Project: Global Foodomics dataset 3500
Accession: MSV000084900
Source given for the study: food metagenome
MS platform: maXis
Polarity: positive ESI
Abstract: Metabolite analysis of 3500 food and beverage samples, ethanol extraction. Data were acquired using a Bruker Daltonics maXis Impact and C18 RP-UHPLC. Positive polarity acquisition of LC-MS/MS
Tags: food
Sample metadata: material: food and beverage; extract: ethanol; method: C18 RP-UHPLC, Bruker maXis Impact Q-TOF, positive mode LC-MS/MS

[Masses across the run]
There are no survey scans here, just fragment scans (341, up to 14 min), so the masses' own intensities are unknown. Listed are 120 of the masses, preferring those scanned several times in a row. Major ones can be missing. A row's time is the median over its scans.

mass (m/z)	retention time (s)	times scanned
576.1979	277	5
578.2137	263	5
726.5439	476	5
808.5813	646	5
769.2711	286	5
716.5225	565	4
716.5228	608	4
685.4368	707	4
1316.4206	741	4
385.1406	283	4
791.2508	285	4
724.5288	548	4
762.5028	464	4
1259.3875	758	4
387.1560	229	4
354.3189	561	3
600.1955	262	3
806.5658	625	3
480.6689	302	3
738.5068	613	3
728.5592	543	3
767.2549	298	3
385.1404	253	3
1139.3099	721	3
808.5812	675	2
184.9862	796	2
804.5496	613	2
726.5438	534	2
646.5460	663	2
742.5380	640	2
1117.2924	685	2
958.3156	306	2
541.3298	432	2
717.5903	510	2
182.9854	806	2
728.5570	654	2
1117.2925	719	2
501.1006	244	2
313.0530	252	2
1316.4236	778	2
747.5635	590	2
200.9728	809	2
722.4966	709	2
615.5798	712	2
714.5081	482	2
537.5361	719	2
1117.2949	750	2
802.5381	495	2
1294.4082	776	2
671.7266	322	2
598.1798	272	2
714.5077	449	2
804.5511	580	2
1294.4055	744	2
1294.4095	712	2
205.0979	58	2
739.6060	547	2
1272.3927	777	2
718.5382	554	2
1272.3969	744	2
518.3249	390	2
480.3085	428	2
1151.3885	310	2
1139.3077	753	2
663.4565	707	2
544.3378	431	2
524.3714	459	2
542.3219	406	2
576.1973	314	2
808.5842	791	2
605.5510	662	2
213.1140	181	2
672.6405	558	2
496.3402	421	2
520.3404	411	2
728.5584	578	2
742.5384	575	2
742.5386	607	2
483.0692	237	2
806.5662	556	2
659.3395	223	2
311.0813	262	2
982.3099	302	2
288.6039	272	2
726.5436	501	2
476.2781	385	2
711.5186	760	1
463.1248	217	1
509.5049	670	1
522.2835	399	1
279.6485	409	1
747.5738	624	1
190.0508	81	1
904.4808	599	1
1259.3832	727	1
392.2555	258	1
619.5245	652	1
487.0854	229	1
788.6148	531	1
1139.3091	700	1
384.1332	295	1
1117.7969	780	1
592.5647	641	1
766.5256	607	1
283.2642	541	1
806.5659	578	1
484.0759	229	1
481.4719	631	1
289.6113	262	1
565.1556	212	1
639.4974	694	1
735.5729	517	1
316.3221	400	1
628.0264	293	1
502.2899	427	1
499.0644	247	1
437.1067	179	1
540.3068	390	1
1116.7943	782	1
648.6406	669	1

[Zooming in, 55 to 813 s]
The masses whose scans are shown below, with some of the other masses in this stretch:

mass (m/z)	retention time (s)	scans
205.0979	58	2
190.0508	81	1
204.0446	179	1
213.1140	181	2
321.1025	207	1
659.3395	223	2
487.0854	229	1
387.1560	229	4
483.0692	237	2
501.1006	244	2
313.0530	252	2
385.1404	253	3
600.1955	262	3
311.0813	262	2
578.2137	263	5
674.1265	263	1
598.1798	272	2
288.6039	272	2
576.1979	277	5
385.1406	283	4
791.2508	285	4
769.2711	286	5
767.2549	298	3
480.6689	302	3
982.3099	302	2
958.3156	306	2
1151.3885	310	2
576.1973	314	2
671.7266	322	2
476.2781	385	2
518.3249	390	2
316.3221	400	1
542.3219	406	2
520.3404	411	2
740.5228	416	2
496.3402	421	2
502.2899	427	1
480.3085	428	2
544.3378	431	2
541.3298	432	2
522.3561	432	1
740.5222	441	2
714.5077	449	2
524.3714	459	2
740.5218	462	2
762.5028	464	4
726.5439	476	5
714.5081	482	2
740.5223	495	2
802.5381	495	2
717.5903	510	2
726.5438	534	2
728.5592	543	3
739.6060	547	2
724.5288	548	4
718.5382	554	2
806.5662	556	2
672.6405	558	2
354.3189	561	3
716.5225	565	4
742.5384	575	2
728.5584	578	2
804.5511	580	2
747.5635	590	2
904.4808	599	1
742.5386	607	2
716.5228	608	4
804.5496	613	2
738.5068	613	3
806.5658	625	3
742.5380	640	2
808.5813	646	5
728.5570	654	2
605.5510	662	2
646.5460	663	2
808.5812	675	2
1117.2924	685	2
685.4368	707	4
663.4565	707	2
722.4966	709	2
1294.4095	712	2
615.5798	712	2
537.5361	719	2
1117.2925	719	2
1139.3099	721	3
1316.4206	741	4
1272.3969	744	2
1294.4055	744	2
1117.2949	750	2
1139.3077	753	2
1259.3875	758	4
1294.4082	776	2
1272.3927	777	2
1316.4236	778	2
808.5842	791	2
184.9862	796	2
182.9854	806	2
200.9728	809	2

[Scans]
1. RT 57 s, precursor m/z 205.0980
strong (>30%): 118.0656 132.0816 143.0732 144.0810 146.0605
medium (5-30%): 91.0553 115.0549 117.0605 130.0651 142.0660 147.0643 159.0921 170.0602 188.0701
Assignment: C11H12N2O2, seen as [M+H]+. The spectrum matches Tryptophan, NC(Cc1c[nH]c2ccccc12)C(=O)O (MSI level 2).
Peaks:
  m/z 91.0553 C7H7+
  m/z 115.0549 C9H7+
  m/z 118.0656 C8H8N+ (*c1c[nH]c2ccccc12)
  m/z 130.0651 C9H8N+ indolylmethyl (quinolinium)
  m/z 132.0816 C9H10N+ (*Cc1c[nH]c2ccccc12)
  m/z 142.0660 C10H8N+
  m/z 143.0732 C10H9N+•
  m/z 144.0810 C10H10N+
  m/z 146.0605 C9H8NO+
  m/z 159.0921 C10H11N2+ tryptophan immonium
  m/z 170.0602 C11H8NO+

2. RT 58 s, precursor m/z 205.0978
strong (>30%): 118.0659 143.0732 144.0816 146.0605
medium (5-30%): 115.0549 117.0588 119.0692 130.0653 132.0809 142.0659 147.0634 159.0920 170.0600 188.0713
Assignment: C11H12N2O2, seen as [M+H]+. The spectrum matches Tryptophan, NC(Cc1c[nH]c2ccccc12)C(=O)O (MSI level 2).
Peaks:
  m/z 115.0549 C9H7+
  m/z 117.0588 C8H7N+•
  m/z 118.0659 C8H8N+ (*c1c[nH]c2ccccc12)
  m/z 130.0653 C9H8N+ indolylmethyl (quinolinium)
  m/z 132.0809 C9H10N+ (*Cc1c[nH]c2ccccc12)
  m/z 142.0659 C10H8N+
  m/z 143.0732 C10H9N+•
  m/z 144.0816 C10H10N+
  m/z 146.0605 C9H8NO+
  m/z 159.0920 C10H11N2+ tryptophan immonium
  m/z 170.0600 C11H8NO+
  m/z 188.0713 C11H10NO2+

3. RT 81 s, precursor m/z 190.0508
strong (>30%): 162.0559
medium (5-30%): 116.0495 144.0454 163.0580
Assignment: [M+H]+ of Kynurenic acid (C10H7NO3); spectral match. O=C(O)c1cc(=O)c2ccccc2[nH]1 Ambiguous: 1-oxo-1,2-dihydroisoquinoline-3-carboxylic acid (O=C(O)c1cc2ccccc2c(=O)[nH]1) fits too.
Peaks:
  m/z 116.0495 C8H6N+
  m/z 144.0454 C9H6NO+
  m/z 162.0559 C9H8NO2+

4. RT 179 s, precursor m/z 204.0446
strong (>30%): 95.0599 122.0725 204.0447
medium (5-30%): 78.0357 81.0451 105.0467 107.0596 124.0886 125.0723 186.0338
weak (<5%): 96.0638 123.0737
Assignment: C6H10N3O3S+; most likely C6H9N3O3S as [M+H]+. No structure assigned. Confidence 0.90.
Peaks:
  m/z 81.0451 C4H5N2+
  m/z 95.0599 C5H7N2+
  m/z 122.0725 C6H8N3+
  m/z 124.0886 C6H10N3+
  m/z 125.0723 C6H9N2O+
  m/z 186.0338 C6H8N3O2S+
  m/z 204.0447 C6H10N3O3S+ (precursor)

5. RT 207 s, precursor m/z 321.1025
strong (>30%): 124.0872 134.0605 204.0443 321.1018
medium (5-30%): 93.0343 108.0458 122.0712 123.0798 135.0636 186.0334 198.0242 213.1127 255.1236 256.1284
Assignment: Putatively N4-Acetylsulfamethazine (C14H16N4O3S, [M+H]+): CC(=O)Nc1ccc(S(=O)(=O)Nc2nc(C)cc(C)n2)cc1.
Peaks:
  m/z 122.0712 C6H8N3+ (*Nc1nc(C)cc(C)n1)
  m/z 123.0798 C6H9N3+•
  m/z 124.0872 C6H10N3+ (*Nc1nc(C)cc(C)n1)
  m/z 134.0605 C8H8NO+ (*c1ccc(NC(C)=O)cc1)
  m/z 186.0334 C6H8N3O2S+ (*S(=O)(=O)Nc1nc(C)cc(C)n1)
  m/z 198.0242 C8H8NO3S+ (*S(=O)(=O)c1ccc(NC(C)=O)cc1)
  m/z 204.0443 C6H10N3O3S+
  m/z 255.1236 C14H15N4O+
  m/z 321.1018 C14H17N4O3S+ (precursor)

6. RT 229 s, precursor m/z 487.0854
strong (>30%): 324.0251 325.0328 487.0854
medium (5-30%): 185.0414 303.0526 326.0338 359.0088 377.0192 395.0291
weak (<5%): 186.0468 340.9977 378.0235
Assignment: [M+Na]+ of C21H20O12: Hyperoside, O=c1c(OC2OC(CO)C(O)C(O)C2O)c(-c2ccc(O)c(O)c2)oc2cc(O)cc(O)c12, or an isomer much like it. Confidence 0.95. Likely class: Flavonoids.
Ranked candidates for C21H20O12 [M+Na]+:
  41% Hyperoside, O=c1c(OC2OC(CO)C(O)C(O)C2O)c(-c2ccc(O)c(O)c2)oc2cc(O)cc(O)c12
  4% Spiraeoside, O=c1c(O)c(-c2ccc(OC3OC(CO)C(O)C(O)C3O)c(O)c2)oc2cc(O)cc(O)c12
  55% none of these
Peaks:
  m/z 303.0526 C15H11O7+
  m/z 324.0251 C15H9NaO7+•
  m/z 325.0328 C15H10NaO7+
  m/z 395.0291 C16H11O12+
  m/z 487.0854 C21H20NaO12+ (precursor)

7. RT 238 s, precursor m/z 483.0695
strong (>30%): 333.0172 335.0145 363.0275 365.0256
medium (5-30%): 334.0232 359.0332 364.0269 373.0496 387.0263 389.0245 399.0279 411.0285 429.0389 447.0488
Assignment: C21H20ClO11+; most likely C21H19ClO11 as [M+H]+. No structure assigned. Confidence 0.97.
Peaks:
  m/z 333.0172 C16H10ClO6+
  m/z 359.0332 C18H12ClO6+
  m/z 363.0275 C17H12ClO7+
  m/z 373.0496 C19H14ClO6+
  m/z 387.0263 C19H12ClO7+
  m/z 399.0279 C20H12ClO7+
  m/z 411.0285 C21H12ClO7+
  m/z 429.0389 C21H14ClO8+
  m/z 447.0488 C21H16ClO9+

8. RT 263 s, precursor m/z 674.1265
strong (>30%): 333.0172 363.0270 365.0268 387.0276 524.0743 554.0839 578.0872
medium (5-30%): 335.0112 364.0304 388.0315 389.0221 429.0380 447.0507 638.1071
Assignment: Precursor loses 2 H2O to 638.1071. No formula scored well. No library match.

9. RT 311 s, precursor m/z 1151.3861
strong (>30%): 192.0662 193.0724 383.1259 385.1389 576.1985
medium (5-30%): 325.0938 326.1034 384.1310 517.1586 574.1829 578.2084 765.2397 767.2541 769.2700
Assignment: Tentative composition C60H59N6O18+. Another ion of the same compound would help confirm this. Confidence 0.64.
Peaks:
  m/z 192.0662 C10H10NO3+

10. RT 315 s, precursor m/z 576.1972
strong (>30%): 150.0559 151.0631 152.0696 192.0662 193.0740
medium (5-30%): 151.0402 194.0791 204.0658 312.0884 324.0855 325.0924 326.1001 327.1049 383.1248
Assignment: [M+H]+ of C30H29N3O9; a weak lead is CC(=O)NC=Cc1ccc2c(c1)OC(c1ccc3c(c1)OC(c1ccc(O)c(O)c1)C(NC(C)=O)O3)C(NC(C)=O)O2 or something close to it. Confidence 0.52. Likely class: Benzodioxanes.
Ranked candidates for C30H29N3O9 [M+H]+:
  27% CC(=O)NC=Cc1ccc2c(c1)OC(c1ccc3c(c1)OC(c1ccc(O)c(O)c1)C(NC(C)=O)O3)C(NC(C)=O)O2
  3% CC(=O)NC=Cc1ccc2c(c1)OC(NC(C)=O)C(c1ccc3c(c1)OC(NC(C)=O)C(c1ccc(O)c(O)c1)O3)O2 (in silico)
  70% none of these
Peaks:
  m/z 150.0559 C8H8NO2+
  m/z 151.0402 C8H7O3+
  m/z 151.0631 C8H9NO2+•
  m/z 192.0662 C10H10NO3+
  m/z 193.0740 C10H11NO3+•
  m/z 204.0658 C11H10NO3+
  m/z 312.0884 C17H14NO5+
  m/z 324.0855 C13H14N3O7+
  m/z 325.0924 C15H17O8+
  m/z 326.1001 C13H16N3O7+
  m/z 327.1049 C22H15O3+
  m/z 383.1248 C20H19N2O6+

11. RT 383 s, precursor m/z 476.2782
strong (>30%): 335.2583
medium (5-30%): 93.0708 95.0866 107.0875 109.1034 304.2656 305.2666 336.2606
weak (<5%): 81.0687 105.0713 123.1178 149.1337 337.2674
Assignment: lysophosphatidylethanolamine; LPE 18:3; C23H42NO7P; [M+H]+.
Peaks:
  m/z 93.0708 C7H9+
  m/z 95.0866 C7H11+
  m/z 105.0713 C8H9+
  m/z 123.1178 C9H15+
  m/z 149.1337 C11H17+
  m/z 304.2656 C20H34NO+
  m/z 335.2583 C21H35O3+

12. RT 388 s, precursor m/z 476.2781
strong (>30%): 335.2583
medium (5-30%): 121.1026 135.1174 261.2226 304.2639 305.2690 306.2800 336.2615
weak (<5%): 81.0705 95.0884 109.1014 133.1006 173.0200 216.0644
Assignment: [M+H]+ of LPE 18:3, C23H42NO7P (rule-based lipid annotation). Double-bond position and branching are not determined.
Peaks:
  m/z 81.0705 C6H9+
  m/z 109.1014 C8H13+
  m/z 121.1026 C9H13+
  m/z 135.1174 C10H15+
  m/z 216.0644 C5H15NO6P+
  m/z 261.2226 C18H29O+
  m/z 304.2639 C20H34NO+
  m/z 306.2800 C20H36NO+
  m/z 335.2583 C21H35O3+

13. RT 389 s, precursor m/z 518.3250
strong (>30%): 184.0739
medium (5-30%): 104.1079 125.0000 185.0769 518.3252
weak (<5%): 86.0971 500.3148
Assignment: Level 3: LPC 18:3 | C26H48NO7P | [M+H]+.
Peaks:
  m/z 86.0971 C5H12N+
  m/z 104.1079 C5H14NO+
  m/z 125.0000 C2H6O4P+
  m/z 184.0739 C5H15NO4P+
  m/z 500.3148 C26H47NO6P+
  m/z 518.3252 C26H49NO7P+ (precursor)

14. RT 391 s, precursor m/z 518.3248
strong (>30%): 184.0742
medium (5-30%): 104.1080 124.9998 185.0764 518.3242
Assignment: Fragments are those of a lysophosphatidylcholine. Mass fits LPC 18:3, C26H48NO7P, as [M+H]+. The chain is known only by its carbons and double bonds.
Peaks:
  m/z 104.1080 C5H14NO+
  m/z 124.9998 C2H6O4P+
  m/z 184.0742 C5H15NO4P+
  m/z 518.3242 C26H49NO7P+ (precursor)

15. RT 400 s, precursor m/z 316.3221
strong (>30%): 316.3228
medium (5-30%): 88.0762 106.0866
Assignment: Ion formula C19H42NO2+; adduct and structure open. Confidence 1.00.

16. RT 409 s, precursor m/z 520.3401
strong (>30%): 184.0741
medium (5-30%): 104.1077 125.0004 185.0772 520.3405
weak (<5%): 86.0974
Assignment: Fragments are those of a lysophosphatidylcholine. Mass fits LPC 18:2, C26H50NO7P, as [M+H]+. Double-bond position and branching are not determined.
Peaks:
  m/z 86.0974 C5H12N+
  m/z 104.1077 C5H14NO+
  m/z 125.0004 C2H6O4P+
  m/z 184.0741 C5H15NO4P+
  m/z 520.3405 C26H51NO7P+ (precursor)

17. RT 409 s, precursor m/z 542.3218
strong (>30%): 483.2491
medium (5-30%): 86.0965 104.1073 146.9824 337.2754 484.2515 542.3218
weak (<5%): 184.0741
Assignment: C26H50NNaO7P+; most likely C26H50NO7P as [M+Na]+. No structure assigned. Confidence 0.99. Likely class: Glycerophospholipids.
Peaks:
  m/z 86.0965 C5H12N+
  m/z 104.1073 C5H14NO+
  m/z 146.9824 C2H5NaO4P+
  m/z 483.2491 C23H41NaO7P+
  m/z 542.3218 C26H50NNaO7P+ (precursor)

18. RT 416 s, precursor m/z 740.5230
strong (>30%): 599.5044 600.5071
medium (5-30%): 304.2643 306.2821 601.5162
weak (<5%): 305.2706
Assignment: Lipid: PE 36:4 (C41H74NO8P, [M+H]+).
Peaks:
  m/z 304.2643 C20H34NO+
  m/z 306.2821 C20H36NO+
  m/z 599.5044 C39H67O4+

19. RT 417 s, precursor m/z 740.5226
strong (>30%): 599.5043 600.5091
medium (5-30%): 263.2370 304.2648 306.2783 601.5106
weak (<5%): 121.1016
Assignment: [M+H]+ of PE 36:4, C41H74NO8P (rule-based lipid annotation). Sum composition; the individual chains are not resolved.
Peaks:
  m/z 121.1016 C9H13+
  m/z 263.2370 C18H31O+
  m/z 304.2648 C20H34NO+
  m/z 599.5043 C39H67O4+

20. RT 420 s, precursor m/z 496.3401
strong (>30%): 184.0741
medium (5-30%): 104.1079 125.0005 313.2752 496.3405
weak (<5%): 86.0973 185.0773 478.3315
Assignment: lysophosphatidylcholine; LPC 16:0; C24H50NO7P; [M+H]+. The spectrum gives chain length, not branching or attachment site.
Peaks:
  m/z 86.0973 C5H12N+
  m/z 104.1079 C5H14NO+
  m/z 125.0005 C2H6O4P+
  m/z 184.0741 C5H15NO4P+
  m/z 313.2752 C19H37O3+
  m/z 478.3315 C24H49NO6P+
  m/z 496.3405 C24H51NO7P+ (precursor)

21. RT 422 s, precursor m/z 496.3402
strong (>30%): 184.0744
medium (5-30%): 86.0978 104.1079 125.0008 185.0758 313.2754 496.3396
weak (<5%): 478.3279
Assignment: Lipid: LPC 16:0 (C24H50NO7P, [M+H]+).
Peaks:
  m/z 86.0978 C5H12N+
  m/z 104.1079 C5H14NO+
  m/z 125.0008 C2H6O4P+
  m/z 184.0744 C5H15NO4P+
  m/z 313.2754 C19H37O3+
  m/z 496.3396 C24H51NO7P+ (precursor)

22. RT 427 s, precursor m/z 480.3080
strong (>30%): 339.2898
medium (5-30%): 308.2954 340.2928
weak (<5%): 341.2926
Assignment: [M+H]+ of LPE 18:1, C23H46NO7P (rule-based lipid annotation). Double-bond position and branching are not determined.
Peaks:
  m/z 308.2954 C20H38NO+
  m/z 339.2898 C21H39O3+

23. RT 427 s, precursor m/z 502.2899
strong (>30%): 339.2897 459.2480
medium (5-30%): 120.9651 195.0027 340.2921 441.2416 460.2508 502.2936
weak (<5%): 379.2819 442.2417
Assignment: Elutes with scan 22, and together they fit one molecule, C23H46NO7P, as [M+H]+ there and [M+Na]+ here. C23H46NO7P, seen as [M+Na]+: LPE 18:1. The chain is known only by its carbons and double bonds. Class: lysophosphatidylethanolamine.
Peaks:
  m/z 195.0027 C3H9NaO6P+
  m/z 379.2819 C21H40NaO4+
  m/z 441.2416 C21H39NaO6P+
  m/z 459.2480 C21H41NaO7P+
  m/z 502.2936 C23H46NNaO7P+ (precursor)

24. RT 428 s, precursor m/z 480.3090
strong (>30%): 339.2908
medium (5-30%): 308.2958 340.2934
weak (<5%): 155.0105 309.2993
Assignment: lysophosphatidylethanolamine; LPE 18:1; C23H46NO7P; [M+H]+. Double-bond position and branching are not determined.
Peaks:
  m/z 155.0105 C3H8O5P+
  m/z 308.2958 C20H38NO+
  m/z 339.2908 C21H39O3+

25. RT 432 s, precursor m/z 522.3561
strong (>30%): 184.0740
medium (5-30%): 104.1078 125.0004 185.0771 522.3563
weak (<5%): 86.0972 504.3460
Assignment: LPC 18:1, C26H52NO7P, [M+H]+; lysophosphatidylcholine by its class-specific fragments. Double-bond position and branching are not determined.
Peaks:
  m/z 86.0972 C5H12N+
  m/z 104.1078 C5H14NO+
  m/z 125.0004 C2H6O4P+
  m/z 184.0740 C5H15NO4P+
  m/z 504.3460 C26H51NO6P+
  m/z 522.3563 C26H53NO7P+ (precursor)

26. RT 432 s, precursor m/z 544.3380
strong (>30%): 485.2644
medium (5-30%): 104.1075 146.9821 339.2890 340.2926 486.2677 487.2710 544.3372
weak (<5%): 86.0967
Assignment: Appears at about the same time as scan 25, and the two masses fit one molecule, C26H52NO7P, as [M+H]+ there and [M+Na]+ here. C26H52NO7P, [M+Na]+: LPC 18:1 or an isomer (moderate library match). Double-bond position and branching are not determined. Compound class: lysophosphatidylcholine.
Peaks:
  m/z 86.0967 C5H12N+
  m/z 104.1075 C5H14NO+
  m/z 146.9821 C2H5NaO4P+
  m/z 485.2644 C23H43NaO7P+
  m/z 544.3372 C26H52NNaO7P+ (precursor)

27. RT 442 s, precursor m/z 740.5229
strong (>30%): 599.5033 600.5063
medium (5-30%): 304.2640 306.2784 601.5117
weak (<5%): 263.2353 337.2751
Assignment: [M+H]+ of PE 36:4, C41H74NO8P (rule-based lipid annotation).
Peaks:
  m/z 304.2640 C20H34NO+
  m/z 337.2751 C21H37O3+
  m/z 599.5033 C39H67O4+

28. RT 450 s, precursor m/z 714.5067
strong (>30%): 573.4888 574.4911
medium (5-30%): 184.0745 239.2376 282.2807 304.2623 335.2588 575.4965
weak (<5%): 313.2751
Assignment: Ion formula C39H73NO8P+; adduct and structure open. Confidence 1.00. Likely class: Glycerophospholipids.
Peaks:
  m/z 184.0745 C5H15NO4P+
  m/z 239.2376 C16H31O+
  m/z 282.2807 C18H36NO+
  m/z 313.2751 C19H37O3+
  m/z 335.2588 C21H35O3+
  m/z 573.4888 C37H65O4+

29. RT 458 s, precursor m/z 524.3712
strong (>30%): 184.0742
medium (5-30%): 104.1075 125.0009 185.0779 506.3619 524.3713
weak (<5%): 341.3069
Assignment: [M+H]+ of LPC 18:0, C26H54NO7P (rule-based lipid annotation). Branching and the place of the chain on the backbone are not determined.
Peaks:
  m/z 104.1075 C5H14NO+
  m/z 125.0009 C2H6O4P+
  m/z 184.0742 C5H15NO4P+
  m/z 341.3069 C21H41O3+
  m/z 506.3619 C26H53NO6P+
  m/z 524.3713 C26H55NO7P+ (precursor)

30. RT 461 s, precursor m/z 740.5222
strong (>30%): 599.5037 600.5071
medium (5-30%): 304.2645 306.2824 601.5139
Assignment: Lipid: PE 36:4 (C41H74NO8P, [M+H]+). Sum composition; the individual chains are not resolved.
Peaks:
  m/z 304.2645 C20H34NO+
  m/z 306.2824 C20H36NO+
  m/z 599.5037 C39H67O4+

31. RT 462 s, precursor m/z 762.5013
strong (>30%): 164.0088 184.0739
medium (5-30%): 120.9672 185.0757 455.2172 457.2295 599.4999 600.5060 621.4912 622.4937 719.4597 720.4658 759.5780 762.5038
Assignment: Ion formula C41H74NNaO8P+; adduct and structure open. Confidence 0.95. Likely class: Glycerophospholipids.
Peaks:
  m/z 164.0088 C2H8NNaO4P+
  m/z 455.2172 C21H37NaO7P+
  m/z 622.4937 C35H70NNaO4P+
  m/z 762.5038 C41H74NNaO8P+ (precursor)

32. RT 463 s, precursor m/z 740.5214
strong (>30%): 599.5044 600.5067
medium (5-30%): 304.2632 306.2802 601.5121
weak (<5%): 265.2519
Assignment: Level 3: PE 36:4 | C41H74NO8P | [M+H]+.
Peaks:
  m/z 304.2632 C20H34NO+
  m/z 306.2802 C20H36NO+
  m/z 599.5044 C39H67O4+

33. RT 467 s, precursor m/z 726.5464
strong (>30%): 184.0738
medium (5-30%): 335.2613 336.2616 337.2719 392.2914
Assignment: Ion formula C41H77NO7P+; adduct and structure open. Confidence 0.95. Likely class: Glycerophospholipids.
Peaks:
  m/z 184.0738 C5H15NO4P+
  m/z 335.2613 C21H35O3+

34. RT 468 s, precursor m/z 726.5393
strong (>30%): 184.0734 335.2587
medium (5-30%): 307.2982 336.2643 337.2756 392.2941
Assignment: C41H77NO7P+; most likely C41H76NO7P as [M+H]+. No structure assigned. Confidence 0.93. Likely class: Glycerophospholipids.
Peaks:
  m/z 184.0734 C5H15NO4P+
  m/z 335.2587 C21H35O3+
  m/z 337.2756 C21H37O3+

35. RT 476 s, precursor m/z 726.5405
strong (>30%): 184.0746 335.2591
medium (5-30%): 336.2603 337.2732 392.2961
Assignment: Ion formula C41H77NO7P+; adduct and structure open. Confidence 0.95. Likely class: Glycerophospholipids.
Peaks:
  m/z 184.0746 C5H15NO4P+
  m/z 335.2591 C21H35O3+
  m/z 337.2732 C21H37O3+

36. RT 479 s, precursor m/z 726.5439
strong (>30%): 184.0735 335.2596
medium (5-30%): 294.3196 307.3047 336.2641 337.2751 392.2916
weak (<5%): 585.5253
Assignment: Ion formula C41H77NO7P+; adduct and structure open. Confidence 0.95. Likely class: Glycerophospholipids.
Peaks:
  m/z 184.0735 C5H15NO4P+
  m/z 335.2596 C21H35O3+
  m/z 337.2751 C21H37O3+
  m/z 392.2916 C20H43NO4P+
  m/z 585.5253 C39H69O3+

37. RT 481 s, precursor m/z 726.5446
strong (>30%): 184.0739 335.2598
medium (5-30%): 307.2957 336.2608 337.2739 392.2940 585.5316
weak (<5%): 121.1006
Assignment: Ion formula C41H77NO7P+; adduct and structure open. Confidence 0.95. Likely class: Glycerophospholipids.
Peaks:
  m/z 184.0739 C5H15NO4P+
  m/z 335.2598 C21H35O3+
  m/z 337.2739 C21H37O3+

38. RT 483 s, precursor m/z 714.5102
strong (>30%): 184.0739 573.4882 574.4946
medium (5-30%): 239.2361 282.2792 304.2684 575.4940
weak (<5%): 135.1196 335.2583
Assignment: Ion formula C39H73NO8P+; adduct and structure open. Confidence 1.00.
Peaks:
  m/z 184.0739 C5H15NO4P+
  m/z 282.2792 C18H36NO+
  m/z 335.2583 C21H35O3+
  m/z 573.4882 C37H65O4+
  m/z 574.4946 C37H66O4+•

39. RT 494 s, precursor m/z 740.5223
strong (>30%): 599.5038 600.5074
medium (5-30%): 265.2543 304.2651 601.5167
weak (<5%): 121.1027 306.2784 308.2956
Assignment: PE 36:4, C41H74NO8P, [M+H]+; phosphatidylethanolamine by its class-specific fragments.
Peaks:
  m/z 121.1027 C9H13+
  m/z 265.2543 C18H33O+
  m/z 304.2651 C20H34NO+
  m/z 308.2956 C20H38NO+
  m/z 599.5038 C39H67O4+

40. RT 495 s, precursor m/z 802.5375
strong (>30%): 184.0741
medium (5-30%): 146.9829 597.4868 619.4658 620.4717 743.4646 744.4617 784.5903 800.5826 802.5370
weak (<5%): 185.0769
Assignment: Ion formula C44H78NNaO8P+; adduct and structure open. Confidence 0.94. Likely class: Glycerophospholipids.
Peaks:
  m/z 146.9829 C2H5NaO4P+
  m/z 743.4646 C41H69NaO8P+
  m/z 744.4617 C40H68NNaO8P+
  m/z 802.5370 C44H78NNaO8P+ (precursor)

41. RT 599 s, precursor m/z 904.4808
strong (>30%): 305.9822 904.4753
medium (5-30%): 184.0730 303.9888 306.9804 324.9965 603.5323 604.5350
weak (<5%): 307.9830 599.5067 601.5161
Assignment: Tentative composition C39H70N9O13S+. The call may need more than this one scan. Confidence 0.56.

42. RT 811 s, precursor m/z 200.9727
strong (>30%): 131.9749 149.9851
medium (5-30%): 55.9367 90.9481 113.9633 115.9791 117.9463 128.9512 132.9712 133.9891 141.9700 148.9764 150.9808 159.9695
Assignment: Reads as inorganic or metal-containing ion. Confidence 0.80.

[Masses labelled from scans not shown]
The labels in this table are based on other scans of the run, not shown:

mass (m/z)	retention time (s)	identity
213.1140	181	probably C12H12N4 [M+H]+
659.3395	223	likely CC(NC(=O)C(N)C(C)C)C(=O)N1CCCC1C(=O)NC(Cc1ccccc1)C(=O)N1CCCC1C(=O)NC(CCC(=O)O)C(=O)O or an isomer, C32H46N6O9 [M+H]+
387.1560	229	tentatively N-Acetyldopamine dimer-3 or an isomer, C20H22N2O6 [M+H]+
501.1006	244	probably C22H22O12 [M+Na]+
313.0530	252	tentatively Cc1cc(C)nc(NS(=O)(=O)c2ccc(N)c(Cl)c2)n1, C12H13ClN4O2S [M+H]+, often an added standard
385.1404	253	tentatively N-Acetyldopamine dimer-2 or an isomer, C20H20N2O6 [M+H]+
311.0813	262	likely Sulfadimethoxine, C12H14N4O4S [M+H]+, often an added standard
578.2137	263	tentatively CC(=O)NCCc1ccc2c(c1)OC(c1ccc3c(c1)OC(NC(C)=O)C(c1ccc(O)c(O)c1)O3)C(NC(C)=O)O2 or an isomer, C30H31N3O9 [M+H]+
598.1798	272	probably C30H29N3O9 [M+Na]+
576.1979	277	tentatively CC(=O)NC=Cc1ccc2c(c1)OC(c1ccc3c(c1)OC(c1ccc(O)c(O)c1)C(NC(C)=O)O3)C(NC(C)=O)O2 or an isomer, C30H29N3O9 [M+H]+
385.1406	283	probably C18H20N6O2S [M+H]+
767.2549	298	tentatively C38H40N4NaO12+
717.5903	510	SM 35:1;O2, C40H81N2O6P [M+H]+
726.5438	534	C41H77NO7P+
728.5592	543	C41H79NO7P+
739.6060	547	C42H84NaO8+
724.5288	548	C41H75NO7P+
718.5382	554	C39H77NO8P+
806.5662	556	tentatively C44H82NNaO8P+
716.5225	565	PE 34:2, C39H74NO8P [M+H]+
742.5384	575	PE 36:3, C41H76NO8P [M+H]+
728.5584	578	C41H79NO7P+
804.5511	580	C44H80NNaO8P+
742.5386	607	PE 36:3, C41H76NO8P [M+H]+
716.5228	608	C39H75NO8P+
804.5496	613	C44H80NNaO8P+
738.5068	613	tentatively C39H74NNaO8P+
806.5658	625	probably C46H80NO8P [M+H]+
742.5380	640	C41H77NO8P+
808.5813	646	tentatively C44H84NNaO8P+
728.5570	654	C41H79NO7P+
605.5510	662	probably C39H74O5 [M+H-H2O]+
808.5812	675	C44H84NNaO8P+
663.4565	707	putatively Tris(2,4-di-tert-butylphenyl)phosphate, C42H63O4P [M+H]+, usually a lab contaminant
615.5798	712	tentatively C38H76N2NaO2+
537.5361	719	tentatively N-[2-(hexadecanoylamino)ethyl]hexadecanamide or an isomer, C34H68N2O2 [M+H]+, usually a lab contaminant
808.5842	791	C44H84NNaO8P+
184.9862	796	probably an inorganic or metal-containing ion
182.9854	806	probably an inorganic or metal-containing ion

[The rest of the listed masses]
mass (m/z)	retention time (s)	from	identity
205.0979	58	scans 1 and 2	putatively Tryptophan, C11H12N2O2 [M+H]+
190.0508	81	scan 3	putatively Kynurenic acid or an isomer, C10H7NO3 [M+H]+
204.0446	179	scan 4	probably C6H9N3O3S [M+H]+
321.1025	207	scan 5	putatively N4-Acetylsulfamethazine, C14H16N4O3S [M+H]+
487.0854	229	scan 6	Hyperoside or an isomer, C21H20O12 [M+Na]+
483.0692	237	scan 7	probably C21H19ClO11 [M+H]+
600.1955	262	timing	probably [M+Na]+ of the molecule that gives 578.2137 (C30H31N3O9)
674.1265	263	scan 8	unknown
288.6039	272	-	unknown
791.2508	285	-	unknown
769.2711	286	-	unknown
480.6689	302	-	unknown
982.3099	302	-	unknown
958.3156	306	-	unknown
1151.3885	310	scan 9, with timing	probably [2M+H]+ of the molecule that gives 576.1973 (C30H29N3O9)
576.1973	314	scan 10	tentatively CC(=O)NC=Cc1ccc2c(c1)OC(c1ccc3c(c1)OC(c1ccc(O)c(O)c1)C(NC(C)=O)O3)C(NC(C)=O)O2 or an isomer, C30H29N3O9 [M+H]+
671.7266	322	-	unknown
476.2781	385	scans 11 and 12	LPE 18:3, C23H42NO7P [M+H]+
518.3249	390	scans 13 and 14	LPC 18:3, C26H48NO7P [M+H]+
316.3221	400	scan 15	C19H42NO2+
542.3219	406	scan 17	probably C26H50NO7P [M+Na]+
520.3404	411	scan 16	LPC 18:2, C26H50NO7P [M+H]+
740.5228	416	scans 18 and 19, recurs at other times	PE 36:4, C41H74NO8P [M+H]+ (perhaps background, or a peak's tail)
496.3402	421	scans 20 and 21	LPC 16:0, C24H50NO7P [M+H]+
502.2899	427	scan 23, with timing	probably [M+Na]+ of the molecule that gives 480.3085 (LPE 18:1)
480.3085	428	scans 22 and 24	LPE 18:1, C23H46NO7P [M+H]+
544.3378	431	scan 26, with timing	probably [M+Na]+ of the molecule that gives 522.3561 (LPC 18:1)
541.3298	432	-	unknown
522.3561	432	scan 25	LPC 18:1, C26H52NO7P [M+H]+
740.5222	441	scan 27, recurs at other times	PE 36:4, C41H74NO8P [M+H]+ (perhaps background, or a peak's tail)
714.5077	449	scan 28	C39H73NO8P+
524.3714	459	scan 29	LPC 18:0, C26H54NO7P [M+H]+
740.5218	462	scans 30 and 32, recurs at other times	PE 36:4, C41H74NO8P [M+H]+ (perhaps background, or a peak's tail)
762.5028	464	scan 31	C41H74NNaO8P+
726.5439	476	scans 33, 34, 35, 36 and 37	probably C41H76NO7P [M+H]+
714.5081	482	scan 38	C39H73NO8P+
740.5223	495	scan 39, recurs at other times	PE 36:4, C41H74NO8P [M+H]+ (perhaps background, or a peak's tail)
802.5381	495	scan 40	C44H78NNaO8P+
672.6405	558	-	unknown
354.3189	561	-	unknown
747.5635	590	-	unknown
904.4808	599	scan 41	tentatively C39H70N9O13S+
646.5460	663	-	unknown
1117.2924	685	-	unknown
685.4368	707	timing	probably [M+Na]+ of the molecule that gives 663.4565 (putatively Tris(2,4-di-tert-butylphenyl)phosphate), usually a lab contaminant
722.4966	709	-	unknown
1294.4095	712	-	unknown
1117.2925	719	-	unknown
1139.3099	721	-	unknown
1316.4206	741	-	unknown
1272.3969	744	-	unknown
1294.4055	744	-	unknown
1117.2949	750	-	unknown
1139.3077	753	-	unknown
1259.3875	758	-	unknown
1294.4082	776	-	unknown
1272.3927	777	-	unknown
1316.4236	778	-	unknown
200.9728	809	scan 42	probably an inorganic or metal-containing ion

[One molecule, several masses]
- At 263 s, 2 masses probably come from one molecule, tentatively CC(=O)NCCc1ccc2c(c1)OC(c1ccc3c(c1)OC(NC(C)=O)C(c1ccc(O)c(O)c1)O3)C(NC(C)=O)O2 or an isomer (C30H31N3O9): 578.2137 [M+H]+ and 600.1955 [M+Na]+.
- At 314 s, 2 masses probably come from one molecule, tentatively CC(=O)NC=Cc1ccc2c(c1)OC(c1ccc3c(c1)OC(c1ccc(O)c(O)c1)C(NC(C)=O)O3)C(NC(C)=O)O2 or an isomer (C30H29N3O9): 576.1973 [M+H]+ and 1151.3885 [2M+H]+.
- At 428 s, 2 masses probably come from one molecule, LPE 18:1 (C23H46NO7P): 480.3085 [M+H]+ and 502.2899 [M+Na]+.
- At 432 s, 2 masses probably come from one molecule, LPC 18:1 (C26H52NO7P): 522.3561 [M+H]+ and 544.3378 [M+Na]+.
- At 707 s, 2 masses probably come from one molecule, putatively Tris(2,4-di-tert-butylphenyl)phosphate (C42H63O4P), usually a lab contaminant: 663.4565 [M+H]+ and 685.4368 [M+Na]+.